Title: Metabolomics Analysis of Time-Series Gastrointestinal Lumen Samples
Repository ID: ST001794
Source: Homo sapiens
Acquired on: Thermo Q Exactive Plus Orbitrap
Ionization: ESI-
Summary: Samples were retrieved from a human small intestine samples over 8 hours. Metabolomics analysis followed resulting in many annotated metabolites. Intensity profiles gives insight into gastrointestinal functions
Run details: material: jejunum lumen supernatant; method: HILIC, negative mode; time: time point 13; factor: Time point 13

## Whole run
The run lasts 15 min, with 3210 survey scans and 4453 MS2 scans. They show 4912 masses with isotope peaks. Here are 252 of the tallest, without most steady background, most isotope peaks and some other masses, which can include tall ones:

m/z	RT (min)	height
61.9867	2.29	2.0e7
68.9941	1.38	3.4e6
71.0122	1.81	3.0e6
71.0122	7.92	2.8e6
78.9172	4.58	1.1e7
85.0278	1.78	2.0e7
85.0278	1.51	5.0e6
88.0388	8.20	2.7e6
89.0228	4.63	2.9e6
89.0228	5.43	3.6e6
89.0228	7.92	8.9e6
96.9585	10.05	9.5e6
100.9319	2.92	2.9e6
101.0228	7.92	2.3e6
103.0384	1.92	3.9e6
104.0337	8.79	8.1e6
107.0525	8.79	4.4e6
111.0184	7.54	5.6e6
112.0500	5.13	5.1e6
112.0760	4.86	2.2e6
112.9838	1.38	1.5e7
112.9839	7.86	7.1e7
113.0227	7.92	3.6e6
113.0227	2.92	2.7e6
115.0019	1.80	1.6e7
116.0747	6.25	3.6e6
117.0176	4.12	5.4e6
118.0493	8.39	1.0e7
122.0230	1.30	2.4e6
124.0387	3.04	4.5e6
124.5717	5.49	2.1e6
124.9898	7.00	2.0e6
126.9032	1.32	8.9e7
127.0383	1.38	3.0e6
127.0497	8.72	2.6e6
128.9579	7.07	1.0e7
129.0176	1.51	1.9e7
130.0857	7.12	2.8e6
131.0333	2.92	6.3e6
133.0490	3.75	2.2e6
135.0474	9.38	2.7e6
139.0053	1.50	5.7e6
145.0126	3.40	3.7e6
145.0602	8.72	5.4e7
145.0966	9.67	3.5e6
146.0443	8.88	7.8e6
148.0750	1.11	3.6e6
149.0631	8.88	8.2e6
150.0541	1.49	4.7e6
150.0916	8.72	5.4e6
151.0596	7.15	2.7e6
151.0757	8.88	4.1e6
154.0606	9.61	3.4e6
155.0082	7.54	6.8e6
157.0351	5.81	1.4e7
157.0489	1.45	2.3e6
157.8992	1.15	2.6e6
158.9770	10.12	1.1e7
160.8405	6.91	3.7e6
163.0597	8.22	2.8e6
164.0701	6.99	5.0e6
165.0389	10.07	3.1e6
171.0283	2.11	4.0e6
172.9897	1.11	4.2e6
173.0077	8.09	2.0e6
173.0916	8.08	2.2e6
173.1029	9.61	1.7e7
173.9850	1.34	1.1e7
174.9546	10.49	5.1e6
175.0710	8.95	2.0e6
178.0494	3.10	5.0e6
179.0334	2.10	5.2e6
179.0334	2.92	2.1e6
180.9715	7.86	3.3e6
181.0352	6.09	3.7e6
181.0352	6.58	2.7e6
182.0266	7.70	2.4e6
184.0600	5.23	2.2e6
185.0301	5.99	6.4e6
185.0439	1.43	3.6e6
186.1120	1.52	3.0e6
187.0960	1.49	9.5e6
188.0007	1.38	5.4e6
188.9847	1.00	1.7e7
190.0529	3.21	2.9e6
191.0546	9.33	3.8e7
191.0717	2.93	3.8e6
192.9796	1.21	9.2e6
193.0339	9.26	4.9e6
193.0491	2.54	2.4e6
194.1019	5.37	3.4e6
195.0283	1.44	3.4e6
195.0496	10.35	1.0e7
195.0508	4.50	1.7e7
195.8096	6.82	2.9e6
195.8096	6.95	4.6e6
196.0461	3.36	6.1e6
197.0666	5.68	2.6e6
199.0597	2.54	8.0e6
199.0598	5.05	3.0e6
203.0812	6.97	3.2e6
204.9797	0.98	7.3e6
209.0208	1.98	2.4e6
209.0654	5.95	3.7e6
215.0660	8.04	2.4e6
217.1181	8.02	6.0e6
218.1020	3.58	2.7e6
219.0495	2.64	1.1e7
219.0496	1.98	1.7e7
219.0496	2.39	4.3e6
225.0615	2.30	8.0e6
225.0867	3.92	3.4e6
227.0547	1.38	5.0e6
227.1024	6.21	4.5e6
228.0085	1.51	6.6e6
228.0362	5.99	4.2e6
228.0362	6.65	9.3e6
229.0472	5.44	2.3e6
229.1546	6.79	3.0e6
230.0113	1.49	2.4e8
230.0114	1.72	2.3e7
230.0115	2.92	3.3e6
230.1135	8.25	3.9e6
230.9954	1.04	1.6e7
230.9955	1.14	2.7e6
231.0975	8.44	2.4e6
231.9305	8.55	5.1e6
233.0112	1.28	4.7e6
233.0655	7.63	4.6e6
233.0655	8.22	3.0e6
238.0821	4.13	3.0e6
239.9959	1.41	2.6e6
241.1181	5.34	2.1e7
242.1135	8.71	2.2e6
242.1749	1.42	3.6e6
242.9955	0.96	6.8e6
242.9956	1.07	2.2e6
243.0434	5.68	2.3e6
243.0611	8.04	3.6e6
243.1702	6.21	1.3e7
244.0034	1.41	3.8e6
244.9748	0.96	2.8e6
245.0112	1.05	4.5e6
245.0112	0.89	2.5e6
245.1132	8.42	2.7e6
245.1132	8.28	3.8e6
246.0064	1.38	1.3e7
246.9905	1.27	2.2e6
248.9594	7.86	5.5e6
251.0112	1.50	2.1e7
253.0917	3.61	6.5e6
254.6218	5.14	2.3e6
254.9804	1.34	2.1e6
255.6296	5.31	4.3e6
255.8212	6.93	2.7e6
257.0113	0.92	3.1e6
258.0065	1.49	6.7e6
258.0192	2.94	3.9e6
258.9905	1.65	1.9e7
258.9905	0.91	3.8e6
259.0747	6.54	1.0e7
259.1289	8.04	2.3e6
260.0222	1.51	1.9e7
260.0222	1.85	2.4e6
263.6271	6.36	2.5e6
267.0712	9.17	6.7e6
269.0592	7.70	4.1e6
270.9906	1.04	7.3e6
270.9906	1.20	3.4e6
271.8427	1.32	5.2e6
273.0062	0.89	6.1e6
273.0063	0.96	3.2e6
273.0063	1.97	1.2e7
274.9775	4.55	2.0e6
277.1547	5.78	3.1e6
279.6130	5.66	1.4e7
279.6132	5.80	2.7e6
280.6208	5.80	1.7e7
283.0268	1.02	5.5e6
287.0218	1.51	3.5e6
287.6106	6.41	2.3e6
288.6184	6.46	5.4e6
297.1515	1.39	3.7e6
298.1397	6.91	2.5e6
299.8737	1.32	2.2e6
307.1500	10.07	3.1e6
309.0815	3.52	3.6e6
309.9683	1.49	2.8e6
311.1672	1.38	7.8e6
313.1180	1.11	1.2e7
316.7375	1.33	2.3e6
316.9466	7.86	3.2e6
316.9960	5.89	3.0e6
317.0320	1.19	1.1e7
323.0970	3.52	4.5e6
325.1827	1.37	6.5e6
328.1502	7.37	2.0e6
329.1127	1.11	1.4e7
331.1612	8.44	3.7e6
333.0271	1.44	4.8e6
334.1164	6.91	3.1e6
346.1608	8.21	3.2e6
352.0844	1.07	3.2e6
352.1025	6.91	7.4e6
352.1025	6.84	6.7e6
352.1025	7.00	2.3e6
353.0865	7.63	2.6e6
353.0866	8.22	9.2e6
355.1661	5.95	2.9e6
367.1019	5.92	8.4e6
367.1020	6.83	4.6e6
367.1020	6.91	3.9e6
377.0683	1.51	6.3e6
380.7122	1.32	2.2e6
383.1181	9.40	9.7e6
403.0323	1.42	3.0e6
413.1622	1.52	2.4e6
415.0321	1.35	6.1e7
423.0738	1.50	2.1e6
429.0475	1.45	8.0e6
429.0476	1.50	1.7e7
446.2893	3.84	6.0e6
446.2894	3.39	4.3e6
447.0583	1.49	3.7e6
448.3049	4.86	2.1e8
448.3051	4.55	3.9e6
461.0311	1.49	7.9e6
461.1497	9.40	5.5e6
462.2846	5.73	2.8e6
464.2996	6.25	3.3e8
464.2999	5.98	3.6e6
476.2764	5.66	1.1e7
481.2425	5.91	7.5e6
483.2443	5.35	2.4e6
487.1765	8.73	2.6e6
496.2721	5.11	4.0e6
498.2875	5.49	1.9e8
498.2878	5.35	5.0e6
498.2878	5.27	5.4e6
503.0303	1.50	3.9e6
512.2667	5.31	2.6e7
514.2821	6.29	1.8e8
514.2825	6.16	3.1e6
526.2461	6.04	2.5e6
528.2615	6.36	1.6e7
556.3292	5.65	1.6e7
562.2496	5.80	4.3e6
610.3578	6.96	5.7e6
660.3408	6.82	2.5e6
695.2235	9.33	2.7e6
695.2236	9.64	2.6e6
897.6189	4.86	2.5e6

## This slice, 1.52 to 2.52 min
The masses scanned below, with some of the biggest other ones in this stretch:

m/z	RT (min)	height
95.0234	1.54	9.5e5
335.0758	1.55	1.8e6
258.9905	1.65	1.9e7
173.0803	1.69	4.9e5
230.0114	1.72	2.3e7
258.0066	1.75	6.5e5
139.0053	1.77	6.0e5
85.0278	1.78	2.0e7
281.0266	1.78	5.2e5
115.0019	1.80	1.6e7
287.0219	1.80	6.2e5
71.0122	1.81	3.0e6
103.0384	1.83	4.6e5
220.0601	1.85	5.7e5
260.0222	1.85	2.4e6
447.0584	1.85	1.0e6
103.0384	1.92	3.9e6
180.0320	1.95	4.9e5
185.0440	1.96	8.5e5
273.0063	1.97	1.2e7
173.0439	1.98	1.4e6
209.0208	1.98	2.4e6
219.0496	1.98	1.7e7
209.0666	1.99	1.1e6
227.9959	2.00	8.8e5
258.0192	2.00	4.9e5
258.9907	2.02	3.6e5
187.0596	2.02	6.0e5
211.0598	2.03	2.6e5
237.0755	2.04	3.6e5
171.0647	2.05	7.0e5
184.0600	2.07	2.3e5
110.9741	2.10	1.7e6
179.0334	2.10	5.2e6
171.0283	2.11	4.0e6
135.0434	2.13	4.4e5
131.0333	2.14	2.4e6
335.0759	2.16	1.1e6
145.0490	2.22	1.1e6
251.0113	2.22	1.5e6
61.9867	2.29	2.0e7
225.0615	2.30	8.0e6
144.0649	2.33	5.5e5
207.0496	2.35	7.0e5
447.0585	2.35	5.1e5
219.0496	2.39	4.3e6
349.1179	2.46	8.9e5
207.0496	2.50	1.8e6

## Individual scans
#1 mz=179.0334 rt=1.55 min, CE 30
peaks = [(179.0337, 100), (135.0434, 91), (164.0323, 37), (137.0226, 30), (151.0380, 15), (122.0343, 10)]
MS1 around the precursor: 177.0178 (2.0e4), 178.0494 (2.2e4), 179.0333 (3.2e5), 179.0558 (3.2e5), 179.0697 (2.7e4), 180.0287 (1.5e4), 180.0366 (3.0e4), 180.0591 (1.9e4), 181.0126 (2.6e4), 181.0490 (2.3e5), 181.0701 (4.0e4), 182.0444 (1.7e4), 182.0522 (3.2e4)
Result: Ion C9H7O4-, likely [M-H]- of C9H8O4; structure open. Estimated probability 0.84. The spectrum may be mixed.
Peak formulas, by exact mass: 179.0337 C9H7O4- (precursor); 151.0380 C8H7O3- (CO lost); 137.0226 C7H5O3- (C2H2O lost); 135.0434 C8H7O2- (CO2 lost)

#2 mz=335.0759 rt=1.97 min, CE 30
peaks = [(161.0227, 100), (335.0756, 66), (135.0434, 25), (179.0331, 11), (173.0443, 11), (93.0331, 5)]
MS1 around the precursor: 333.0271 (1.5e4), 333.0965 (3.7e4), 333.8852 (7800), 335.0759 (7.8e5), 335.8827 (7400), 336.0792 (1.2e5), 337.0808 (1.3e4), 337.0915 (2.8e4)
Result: Ion C16H15O8-, likely [M-H]- of C16H16O8; structure open. Estimated probability 0.87. Likely class: Cinnamic acids and derivatives.
Peak formulas, by exact mass: 335.0756 C16H15O8- (precursor); 179.0331 C9H7O4- (C7H8O4 lost); 173.0443 C7H9O5- (C9H6O3 lost); 161.0227 C9H5O3- (C7H10O5 lost); 135.0434 C8H7O2-; 93.0331 C6H5O-
Ranked candidates for C16H16O8 [M-H]-: 3-Caffeoylquinic acid lactone, O=C(C=Cc1ccc(O)c(O)c1)OC1CC2(O)CC(OC2=O)C1O: 10%; 4-Caffeoyl-1,5-quinide, O=C(C=Cc1ccc(O)c(O)c1)OC1C(O)CC2(O)CC1OC2=O: 9%; 4-o-caffeoylshikimic acid, O=C(C=Cc1ccc(O)c(O)c1)OC1C(O)C=C(C(=O)O)CC1O: 4%; Dactylifric acid, O=C(C=Cc1ccc(O)c(O)c1)OC1C=C(C(=O)O)CC(O)C1O: 4%; O=C(C=Cc1ccc(O)c(O)c1)OC1CC2(O)CC(O)C1OC2=O: 3%; none of these: 70%

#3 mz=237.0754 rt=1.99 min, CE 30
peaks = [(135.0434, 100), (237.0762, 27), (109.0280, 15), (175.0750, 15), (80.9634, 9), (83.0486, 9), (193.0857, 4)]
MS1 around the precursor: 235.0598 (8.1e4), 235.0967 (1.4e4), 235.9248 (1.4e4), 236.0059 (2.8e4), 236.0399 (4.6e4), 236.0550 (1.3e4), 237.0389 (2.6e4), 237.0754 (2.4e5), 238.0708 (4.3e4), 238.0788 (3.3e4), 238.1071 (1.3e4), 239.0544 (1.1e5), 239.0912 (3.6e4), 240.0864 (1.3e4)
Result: Ion C12H13O5-, likely [M-H]- of C12H14O5; structure open. Estimated probability 0.94.
Peak formulas, by exact mass: 237.0762 C12H13O5- (precursor); 193.0857 C11H13O3- (CO2 lost); 175.0750 C11H11O2- (CH2O3 lost); 135.0434 C8H7O2- (C4H6O3 lost); 109.0280 C6H5O2- (C6H8O3 lost); 83.0486 C5H7O- (C7H6O4 lost)

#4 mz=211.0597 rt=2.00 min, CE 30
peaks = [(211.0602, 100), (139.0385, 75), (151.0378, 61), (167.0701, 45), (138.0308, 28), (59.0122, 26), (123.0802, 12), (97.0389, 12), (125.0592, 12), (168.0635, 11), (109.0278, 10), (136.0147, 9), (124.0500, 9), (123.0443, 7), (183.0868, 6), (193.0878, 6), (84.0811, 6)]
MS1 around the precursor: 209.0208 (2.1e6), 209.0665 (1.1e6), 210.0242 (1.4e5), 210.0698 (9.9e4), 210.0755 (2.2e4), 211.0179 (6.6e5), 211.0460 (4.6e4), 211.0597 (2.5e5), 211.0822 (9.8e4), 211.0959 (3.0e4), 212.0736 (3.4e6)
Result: Ion formula C10H11O5-; adduct and structure open. Estimated probability 0.93.
Peak formulas, by exact mass: 211.0602 C10H11O5- (precursor); 167.0701 C9H11O3- (CO2 lost); 151.0378 C8H7O3- (C2H4O2 lost); 139.0385 C7H7O3- (C3H4O2 lost); 125.0592 C7H9O2- (C3H2O3 lost); 123.0802 C8H11O- (C2O4 lost); 123.0443 C7H7O2- (C3H4O3 lost); 109.0278 C6H5O2- (C4H6O3 lost); 59.0122 C2H3O2- (C8H8O3 lost)

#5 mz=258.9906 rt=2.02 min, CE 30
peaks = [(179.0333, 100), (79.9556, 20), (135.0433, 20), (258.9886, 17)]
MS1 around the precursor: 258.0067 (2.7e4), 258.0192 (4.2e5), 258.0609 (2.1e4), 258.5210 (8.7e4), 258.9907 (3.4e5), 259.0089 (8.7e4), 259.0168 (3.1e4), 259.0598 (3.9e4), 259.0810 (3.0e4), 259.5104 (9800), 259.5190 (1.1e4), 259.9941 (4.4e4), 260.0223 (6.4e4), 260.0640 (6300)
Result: Ion C9H7O7S-, likely [M-H]- of C9H8O7S; structure open. Estimated probability 0.98.
Peak formulas, by exact mass: 258.9886 C9H7O7S- (precursor); 179.0333 C9H7O4- (SO3 lost); 135.0433 C8H7O2- (CO5S lost)

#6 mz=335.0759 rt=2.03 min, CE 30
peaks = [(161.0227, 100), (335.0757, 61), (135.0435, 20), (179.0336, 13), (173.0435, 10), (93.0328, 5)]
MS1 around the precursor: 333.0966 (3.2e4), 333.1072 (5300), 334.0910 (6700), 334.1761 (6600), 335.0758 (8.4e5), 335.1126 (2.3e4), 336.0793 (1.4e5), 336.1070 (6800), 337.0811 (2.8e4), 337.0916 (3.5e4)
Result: Ion C16H15O8-, likely [M-H]- of C16H16O8; structure open. Estimated probability 0.87. Likely class: Cinnamic acids and derivatives.
Peak formulas, by exact mass: 335.0757 C16H15O8- (precursor); 179.0336 C9H7O4- (C7H8O4 lost); 173.0435 C7H9O5- (C9H6O3 lost); 161.0227 C9H5O3- (C7H10O5 lost); 135.0435 C8H7O2-; 93.0328 C6H5O-
Ranked candidates for C16H16O8 [M-H]-: 3-Caffeoylquinic acid lactone, O=C(C=Cc1ccc(O)c(O)c1)OC1CC2(O)CC(OC2=O)C1O: 10%; 4-Caffeoyl-1,5-quinide, O=C(C=Cc1ccc(O)c(O)c1)OC1C(O)CC2(O)CC1OC2=O: 9%; 4-o-caffeoylshikimic acid, O=C(C=Cc1ccc(O)c(O)c1)OC1C(O)C=C(C(=O)O)CC1O: 4%; Dactylifric acid, O=C(C=Cc1ccc(O)c(O)c1)OC1C=C(C(=O)O)CC(O)C1O: 4%; O=C(C=Cc1ccc(O)c(O)c1)OC1CC2(O)CC(O)C1OC2=O: 3%; none of these: 70%

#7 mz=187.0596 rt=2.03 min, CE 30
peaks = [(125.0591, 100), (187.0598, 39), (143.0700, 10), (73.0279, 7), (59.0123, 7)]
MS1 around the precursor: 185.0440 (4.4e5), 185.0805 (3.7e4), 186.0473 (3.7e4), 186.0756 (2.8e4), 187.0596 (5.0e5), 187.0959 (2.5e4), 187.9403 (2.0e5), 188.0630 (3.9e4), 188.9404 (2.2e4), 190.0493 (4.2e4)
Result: Ion C8H11O5-, likely [M-H]- of C8H12O5; structure open. Estimated probability 0.97.
Peak formulas, by exact mass: 187.0598 C8H11O5- (precursor); 143.0700 C7H11O3- (CO2 lost); 125.0591 C7H9O2- (CH2O3 lost); 73.0279 C3H5O2- (C5H6O3 lost); 59.0123 C2H3O2- (C6H8O3 lost)

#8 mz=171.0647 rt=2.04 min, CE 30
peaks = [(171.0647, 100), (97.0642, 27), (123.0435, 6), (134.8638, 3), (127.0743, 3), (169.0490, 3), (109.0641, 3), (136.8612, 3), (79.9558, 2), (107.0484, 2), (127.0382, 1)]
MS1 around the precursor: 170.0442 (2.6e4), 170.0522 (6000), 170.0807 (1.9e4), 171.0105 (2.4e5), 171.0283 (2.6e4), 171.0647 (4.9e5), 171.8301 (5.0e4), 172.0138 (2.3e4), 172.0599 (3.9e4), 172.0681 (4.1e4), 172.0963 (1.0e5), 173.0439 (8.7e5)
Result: Ion formula C8H11O4-; adduct and structure open. Estimated probability 0.90.
Peak formulas, by exact mass: 171.0647 C8H11O4- (precursor); 127.0743 C7H11O2- (CO2 lost); 127.0382 C6H7O3- (C2H4O lost); 123.0435 C7H7O2- (CH4O2 lost); 109.0641 C7H9O- (CH2O3 lost); 107.0484 C7H7O- (CH2O2 + H2O lost); 97.0642 C6H9O- (C2H2O3 lost)

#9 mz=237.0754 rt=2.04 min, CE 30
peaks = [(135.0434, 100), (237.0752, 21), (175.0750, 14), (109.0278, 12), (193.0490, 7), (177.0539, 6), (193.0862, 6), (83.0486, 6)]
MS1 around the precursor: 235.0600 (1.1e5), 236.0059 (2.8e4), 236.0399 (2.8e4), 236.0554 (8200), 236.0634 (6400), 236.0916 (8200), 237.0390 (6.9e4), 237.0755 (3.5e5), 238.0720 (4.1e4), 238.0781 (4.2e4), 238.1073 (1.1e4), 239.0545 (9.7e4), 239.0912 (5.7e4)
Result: Ion C12H13O5-, likely [M-H]- of C12H14O5; structure open. Estimated probability 0.94.
Peak formulas, by exact mass: 237.0752 C12H13O5- (precursor); 193.0862 C11H13O3- (CO2 lost); 193.0490 C10H9O4- (C2H4O lost); 177.0539 C10H9O3- (C2H4O2 lost); 175.0750 C11H11O2- (CH2O3 lost); 135.0434 C8H7O2- (C4H6O3 lost); 109.0278 C6H5O2- (C6H8O3 lost); 83.0486 C5H7O- (C7H6O4 lost)

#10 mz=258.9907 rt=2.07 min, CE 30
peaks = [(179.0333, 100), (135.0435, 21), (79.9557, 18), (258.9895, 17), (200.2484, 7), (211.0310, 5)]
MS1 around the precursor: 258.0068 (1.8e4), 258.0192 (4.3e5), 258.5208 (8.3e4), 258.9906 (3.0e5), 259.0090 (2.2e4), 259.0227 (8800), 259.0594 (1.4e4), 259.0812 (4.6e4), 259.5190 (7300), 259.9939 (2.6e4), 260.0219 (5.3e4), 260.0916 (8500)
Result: Ion C9H7O7S-, likely [M-H]- of C9H8O7S; structure open. Estimated probability 0.97.
Peak formulas, by exact mass: 258.9895 C9H7O7S- (precursor); 179.0333 C9H7O4- (SO3 lost); 135.0435 C8H7O2- (CO5S lost)

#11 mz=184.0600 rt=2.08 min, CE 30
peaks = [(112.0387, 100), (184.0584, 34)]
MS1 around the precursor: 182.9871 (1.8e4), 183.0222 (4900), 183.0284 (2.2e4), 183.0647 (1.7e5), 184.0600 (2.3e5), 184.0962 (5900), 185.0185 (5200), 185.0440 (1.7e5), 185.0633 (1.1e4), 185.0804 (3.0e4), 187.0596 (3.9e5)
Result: Ion formula probably C8H10NO4-. Another ion of the same compound would help confirm this. Estimated probability 0.63.
Peak formulas, by exact mass: 184.0584 C8H10NO4- (precursor); 112.0387 C5H6NO2- (C3H4O2 lost)

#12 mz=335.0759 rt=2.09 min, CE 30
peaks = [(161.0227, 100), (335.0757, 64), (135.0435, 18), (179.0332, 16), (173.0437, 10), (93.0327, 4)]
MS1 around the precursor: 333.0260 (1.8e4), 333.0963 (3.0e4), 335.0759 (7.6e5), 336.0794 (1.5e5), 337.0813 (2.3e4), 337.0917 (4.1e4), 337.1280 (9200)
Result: Ion C16H15O8-, likely [M-H]- of C16H16O8; structure open. Estimated probability 0.87. Likely class: Cinnamic acids and derivatives.
Peak formulas, by exact mass: 335.0757 C16H15O8- (precursor); 179.0332 C9H7O4- (C7H8O4 lost); 173.0437 C7H9O5- (C9H6O3 lost); 161.0227 C9H5O3- (C7H10O5 lost); 135.0435 C8H7O2-; 93.0327 C6H5O-
Ranked candidates for C16H16O8 [M-H]-: 3-Caffeoylquinic acid lactone, O=C(C=Cc1ccc(O)c(O)c1)OC1CC2(O)CC(OC2=O)C1O: 10%; 4-Caffeoyl-1,5-quinide, O=C(C=Cc1ccc(O)c(O)c1)OC1C(O)CC2(O)CC1OC2=O: 9%; 4-o-caffeoylshikimic acid, O=C(C=Cc1ccc(O)c(O)c1)OC1C(O)C=C(C(=O)O)CC1O: 4%; Dactylifric acid, O=C(C=Cc1ccc(O)c(O)c1)OC1C=C(C(=O)O)CC(O)C1O: 4%; O=C(C=Cc1ccc(O)c(O)c1)OC1CC2(O)CC(O)C1OC2=O: 3%; none of these: 70%

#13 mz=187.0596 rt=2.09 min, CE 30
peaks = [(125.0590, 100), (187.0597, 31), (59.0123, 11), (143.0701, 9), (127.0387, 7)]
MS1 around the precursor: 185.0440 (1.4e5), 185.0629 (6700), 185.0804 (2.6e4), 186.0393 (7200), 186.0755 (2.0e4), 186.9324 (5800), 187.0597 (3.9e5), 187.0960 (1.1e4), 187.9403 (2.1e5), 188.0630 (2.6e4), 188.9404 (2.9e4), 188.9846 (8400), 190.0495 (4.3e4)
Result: Ion C8H11O5-, likely [M-H]- of C8H12O5; structure open. Estimated probability 0.97.
Peak formulas, by exact mass: 187.0597 C8H11O5- (precursor); 143.0701 C7H11O3- (CO2 lost); 127.0387 C6H7O3- (C2H4O2 lost); 125.0590 C7H9O2- (CH2O3 lost); 59.0123 C2H3O2- (C6H8O3 lost)

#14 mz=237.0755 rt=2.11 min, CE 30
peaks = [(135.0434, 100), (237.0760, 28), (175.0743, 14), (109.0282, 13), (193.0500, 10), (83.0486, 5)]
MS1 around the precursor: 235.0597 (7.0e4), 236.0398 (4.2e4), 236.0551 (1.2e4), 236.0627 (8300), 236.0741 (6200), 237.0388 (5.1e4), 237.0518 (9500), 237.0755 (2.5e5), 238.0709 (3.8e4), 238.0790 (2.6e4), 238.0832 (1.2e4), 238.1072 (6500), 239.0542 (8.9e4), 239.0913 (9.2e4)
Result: Ion C12H13O5-, likely [M-H]- of C12H14O5; structure open. Estimated probability 0.94.
Peak formulas, by exact mass: 237.0760 C12H13O5- (precursor); 193.0500 C10H9O4- (C2H4O lost); 175.0743 C11H11O2- (CH2O3 lost); 135.0434 C8H7O2- (C4H6O3 lost); 109.0282 C6H5O2- (C6H8O3 lost); 83.0486 C5H7O- (C7H6O4 lost)

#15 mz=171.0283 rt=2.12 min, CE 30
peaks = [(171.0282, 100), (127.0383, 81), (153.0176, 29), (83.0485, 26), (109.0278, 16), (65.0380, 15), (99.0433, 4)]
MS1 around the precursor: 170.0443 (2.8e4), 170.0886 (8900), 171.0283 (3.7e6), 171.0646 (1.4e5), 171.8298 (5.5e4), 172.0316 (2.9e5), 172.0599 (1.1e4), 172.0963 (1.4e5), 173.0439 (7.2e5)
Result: Ion C7H7O5-, likely [M-H]- of C7H8O5; structure open. Estimated probability 0.89.
Peak formulas, by exact mass: 171.0282 C7H7O5- (precursor); 153.0176 C7H5O4- (H2O lost); 127.0383 C6H7O3- (CO2 lost); 109.0278 C6H5O2- (CH2O3 lost); 99.0433 C5H7O2- (C2O3 lost); 83.0485 C5H7O- (C2O4 lost); 65.0380 C5H5- (C2H2O5 lost)
Ranked candidates for C7H8O5 [M-H]-: 3,4,5-trihydroxycyclohexa-1,3-diene-1-carboxylic acid, O=C(O)C1=CC(O)=C(O)C(O)C1: 7%; 3,4-dihydroxy-5-oxocyclohex-3-ene-1-carboxylic acid, O=C1CC(C(=O)O)CC(O)=C1O: 7%; 3-dehydroshikimate, O=C(O)C1=CC(=O)C(O)C(O)C1: 5%; none of these: 81%

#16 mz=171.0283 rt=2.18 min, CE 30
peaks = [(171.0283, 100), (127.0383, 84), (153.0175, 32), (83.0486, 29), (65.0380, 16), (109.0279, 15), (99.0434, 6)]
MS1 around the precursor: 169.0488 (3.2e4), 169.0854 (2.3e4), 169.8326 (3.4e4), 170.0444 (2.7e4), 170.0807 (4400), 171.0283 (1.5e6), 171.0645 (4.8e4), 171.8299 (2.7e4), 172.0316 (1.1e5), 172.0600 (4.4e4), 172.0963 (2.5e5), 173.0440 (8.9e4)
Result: Ion C7H7O5-, likely [M-H]- of C7H8O5; structure open. Estimated probability 0.89.
Peak formulas, by exact mass: 171.0283 C7H7O5- (precursor); 153.0175 C7H5O4- (H2O lost); 127.0383 C6H7O3- (CO2 lost); 109.0279 C6H5O2- (CH2O3 lost); 99.0434 C5H7O2- (C2O3 lost); 83.0486 C5H7O- (C2O4 lost); 65.0380 C5H5- (C2H2O5 lost)
Ranked candidates for C7H8O5 [M-H]-: 3,4,5-trihydroxycyclohexa-1,3-diene-1-carboxylic acid, O=C(O)C1=CC(O)=C(O)C(O)C1: 7%; 3,4-dihydroxy-5-oxocyclohex-3-ene-1-carboxylic acid, O=C1CC(C(=O)O)CC(O)=C1O: 7%; 3-dehydroshikimate, O=C(O)C1=CC(=O)C(O)C(O)C1: 5%; none of these: 81%

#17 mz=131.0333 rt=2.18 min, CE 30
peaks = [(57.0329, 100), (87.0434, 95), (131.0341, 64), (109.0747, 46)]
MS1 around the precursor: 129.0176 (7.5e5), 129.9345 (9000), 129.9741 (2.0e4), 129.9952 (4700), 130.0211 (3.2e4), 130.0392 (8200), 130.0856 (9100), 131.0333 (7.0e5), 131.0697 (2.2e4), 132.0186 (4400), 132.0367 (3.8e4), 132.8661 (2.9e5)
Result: Ion formula probably C5H7O4-. Estimated probability 0.51.
Peak formulas, by exact mass: 131.0341 C5H7O4- (precursor); 87.0434 C4H7O2- (CO2 lost); 57.0329 C3H5O- (C2H2O3 lost)

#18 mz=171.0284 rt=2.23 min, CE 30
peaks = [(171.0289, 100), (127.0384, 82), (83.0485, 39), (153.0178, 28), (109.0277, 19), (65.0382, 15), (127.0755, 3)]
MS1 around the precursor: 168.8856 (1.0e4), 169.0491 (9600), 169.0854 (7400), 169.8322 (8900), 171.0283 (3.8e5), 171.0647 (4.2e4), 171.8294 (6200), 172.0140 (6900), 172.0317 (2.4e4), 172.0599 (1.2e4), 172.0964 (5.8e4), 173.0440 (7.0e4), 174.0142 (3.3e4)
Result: Ion C7H7O5-, likely [M-H]- of C7H8O5; structure open. Estimated probability 0.88.
Peak formulas, by exact mass: 171.0289 C7H7O5- (precursor); 153.0178 C7H5O4- (H2O lost); 127.0384 C6H7O3- (CO2 lost); 109.0277 C6H5O2- (CH2O3 lost); 83.0485 C5H7O- (C2O4 lost); 65.0382 C5H5- (C2H2O5 lost)
Ranked candidates for C7H8O5 [M-H]-: 3,4,5-trihydroxycyclohexa-1,3-diene-1-carboxylic acid, O=C(O)C1=CC(O)=C(O)C(O)C1: 7%; 3,4-dihydroxy-5-oxocyclohex-3-ene-1-carboxylic acid, O=C1CC(C(=O)O)CC(O)=C1O: 7%; 3-dehydroshikimate, O=C(O)C1=CC(=O)C(O)C(O)C1: 5%; none of these: 81%

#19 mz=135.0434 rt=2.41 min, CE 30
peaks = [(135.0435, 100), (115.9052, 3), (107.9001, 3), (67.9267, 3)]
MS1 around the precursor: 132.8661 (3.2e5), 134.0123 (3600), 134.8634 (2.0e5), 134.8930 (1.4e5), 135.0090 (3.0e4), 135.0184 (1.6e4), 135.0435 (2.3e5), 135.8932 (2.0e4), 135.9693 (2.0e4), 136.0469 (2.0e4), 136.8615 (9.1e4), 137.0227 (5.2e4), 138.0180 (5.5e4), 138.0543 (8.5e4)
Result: This mass peaks at the same time as that of scan 2, which has this ion among its fragments, so it may be a piece broken off in the ion source. Going by this scan only: Ion formula C8H7O2-; adduct and structure open. May be an in-source fragment. The spectrum may be mixed.

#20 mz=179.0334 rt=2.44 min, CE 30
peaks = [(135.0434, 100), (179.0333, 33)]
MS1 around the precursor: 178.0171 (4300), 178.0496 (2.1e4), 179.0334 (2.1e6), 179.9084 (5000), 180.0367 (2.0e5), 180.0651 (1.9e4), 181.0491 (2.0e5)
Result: Ion C9H7O4-, likely [M-H]- of C9H8O4; structure open. A better scan would help confirm this. Estimated probability 0.91.
Peak formulas, by exact mass: 179.0333 C9H7O4- (precursor); 135.0434 C8H7O2- (CO2 lost)
Ranked candidates for C9H8O4 [M-H]-: Caffeic acid, O=C(O)C=Cc1ccc(O)c(O)c1: 31%; Umbellic acid, O=C(O)C=Cc1ccc(O)cc1O: 5%; 2,5-Dihydroxycinnamic acid, O=C(O)C=Cc1cc(O)ccc1O: 3%; 2,3-Dihydroxycinnamic acid, O=C(O)C=Cc1cccc(O)c1O: 3%; none of these: 58%

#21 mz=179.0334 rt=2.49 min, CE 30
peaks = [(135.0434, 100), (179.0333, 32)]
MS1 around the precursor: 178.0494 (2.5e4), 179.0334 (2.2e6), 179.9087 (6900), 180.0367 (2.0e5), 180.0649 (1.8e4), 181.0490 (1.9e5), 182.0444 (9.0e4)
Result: Ion C9H7O4-, likely [M-H]- of C9H8O4; structure open. A better scan would help confirm this. Estimated probability 0.91.
Peak formulas, by exact mass: 179.0333 C9H7O4- (precursor); 135.0434 C8H7O2- (CO2 lost)
Ranked candidates for C9H8O4 [M-H]-: Caffeic acid, O=C(O)C=Cc1ccc(O)c(O)c1: 31%; Umbellic acid, O=C(O)C=Cc1ccc(O)cc1O: 5%; 2,5-Dihydroxycinnamic acid, O=C(O)C=Cc1cc(O)ccc1O: 3%; 2,3-Dihydroxycinnamic acid, O=C(O)C=Cc1cccc(O)c1O: 3%; none of these: 58%

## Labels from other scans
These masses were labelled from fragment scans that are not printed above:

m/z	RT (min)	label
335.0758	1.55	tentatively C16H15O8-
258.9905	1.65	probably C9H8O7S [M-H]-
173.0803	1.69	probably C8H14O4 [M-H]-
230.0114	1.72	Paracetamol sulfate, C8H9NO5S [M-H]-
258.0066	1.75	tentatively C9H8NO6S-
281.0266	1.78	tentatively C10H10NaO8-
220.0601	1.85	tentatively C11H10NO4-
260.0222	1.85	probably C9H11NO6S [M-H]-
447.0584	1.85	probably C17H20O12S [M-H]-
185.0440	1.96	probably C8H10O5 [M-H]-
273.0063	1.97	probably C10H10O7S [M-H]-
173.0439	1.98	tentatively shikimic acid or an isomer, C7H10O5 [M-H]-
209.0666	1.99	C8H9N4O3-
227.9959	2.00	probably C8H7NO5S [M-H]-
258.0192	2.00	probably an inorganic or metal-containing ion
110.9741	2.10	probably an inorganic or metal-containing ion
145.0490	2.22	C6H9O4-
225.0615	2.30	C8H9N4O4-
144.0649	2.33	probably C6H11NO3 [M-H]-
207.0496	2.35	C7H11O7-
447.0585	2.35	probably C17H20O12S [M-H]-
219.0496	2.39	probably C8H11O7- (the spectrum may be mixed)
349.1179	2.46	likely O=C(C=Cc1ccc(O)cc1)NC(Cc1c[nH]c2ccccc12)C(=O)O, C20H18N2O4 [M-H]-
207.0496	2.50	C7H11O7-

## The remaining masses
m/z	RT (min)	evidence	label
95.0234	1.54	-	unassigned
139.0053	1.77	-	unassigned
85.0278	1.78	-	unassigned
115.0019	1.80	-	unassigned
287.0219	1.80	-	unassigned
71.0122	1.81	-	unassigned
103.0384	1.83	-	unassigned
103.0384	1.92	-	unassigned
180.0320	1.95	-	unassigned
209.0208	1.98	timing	probably [M+Cl]- of the molecule that gives 173.0439 (tentatively shikimic acid or an isomer)
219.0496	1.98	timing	probably [M+HCOO]- of the molecule that gives 173.0439 (tentatively shikimic acid or an isomer)
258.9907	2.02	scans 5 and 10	probably C9H8O7S [M-H]-
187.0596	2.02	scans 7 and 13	probably C8H12O5 [M-H]-
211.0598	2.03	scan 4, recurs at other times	C10H11O5- (perhaps background, or a peak's tail)
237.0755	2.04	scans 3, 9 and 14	probably C12H14O5 [M-H]-
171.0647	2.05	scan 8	C8H11O4-
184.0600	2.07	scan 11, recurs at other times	tentatively C8H10NO4- (perhaps background, or a peak's tail)
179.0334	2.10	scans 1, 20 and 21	probably C9H8O4 [M-H]- (the spectrum may be mixed)
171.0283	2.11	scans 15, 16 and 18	probably C7H8O5 [M-H]-
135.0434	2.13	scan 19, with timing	C8H7O2-, probably an in-source fragment of the molecule that gives 335.0759 (C16H16O8)
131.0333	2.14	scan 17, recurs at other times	tentatively C5H7O4- (perhaps background, or a peak's tail)
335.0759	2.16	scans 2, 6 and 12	probably C16H16O8 [M-H]-
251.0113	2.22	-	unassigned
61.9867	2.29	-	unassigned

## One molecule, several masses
- At 1.98 min, 3 masses probably come from one molecule, tentatively shikimic acid or an isomer (C7H10O5): 173.0439 [M-H]-, 219.0496 [M+HCOO]- and 209.0208 [M+Cl]-.
- At 2.16 min, 2 masses probably come from one molecule, C16H16O8: 335.0759 [M-H]- and 135.0434 fragment.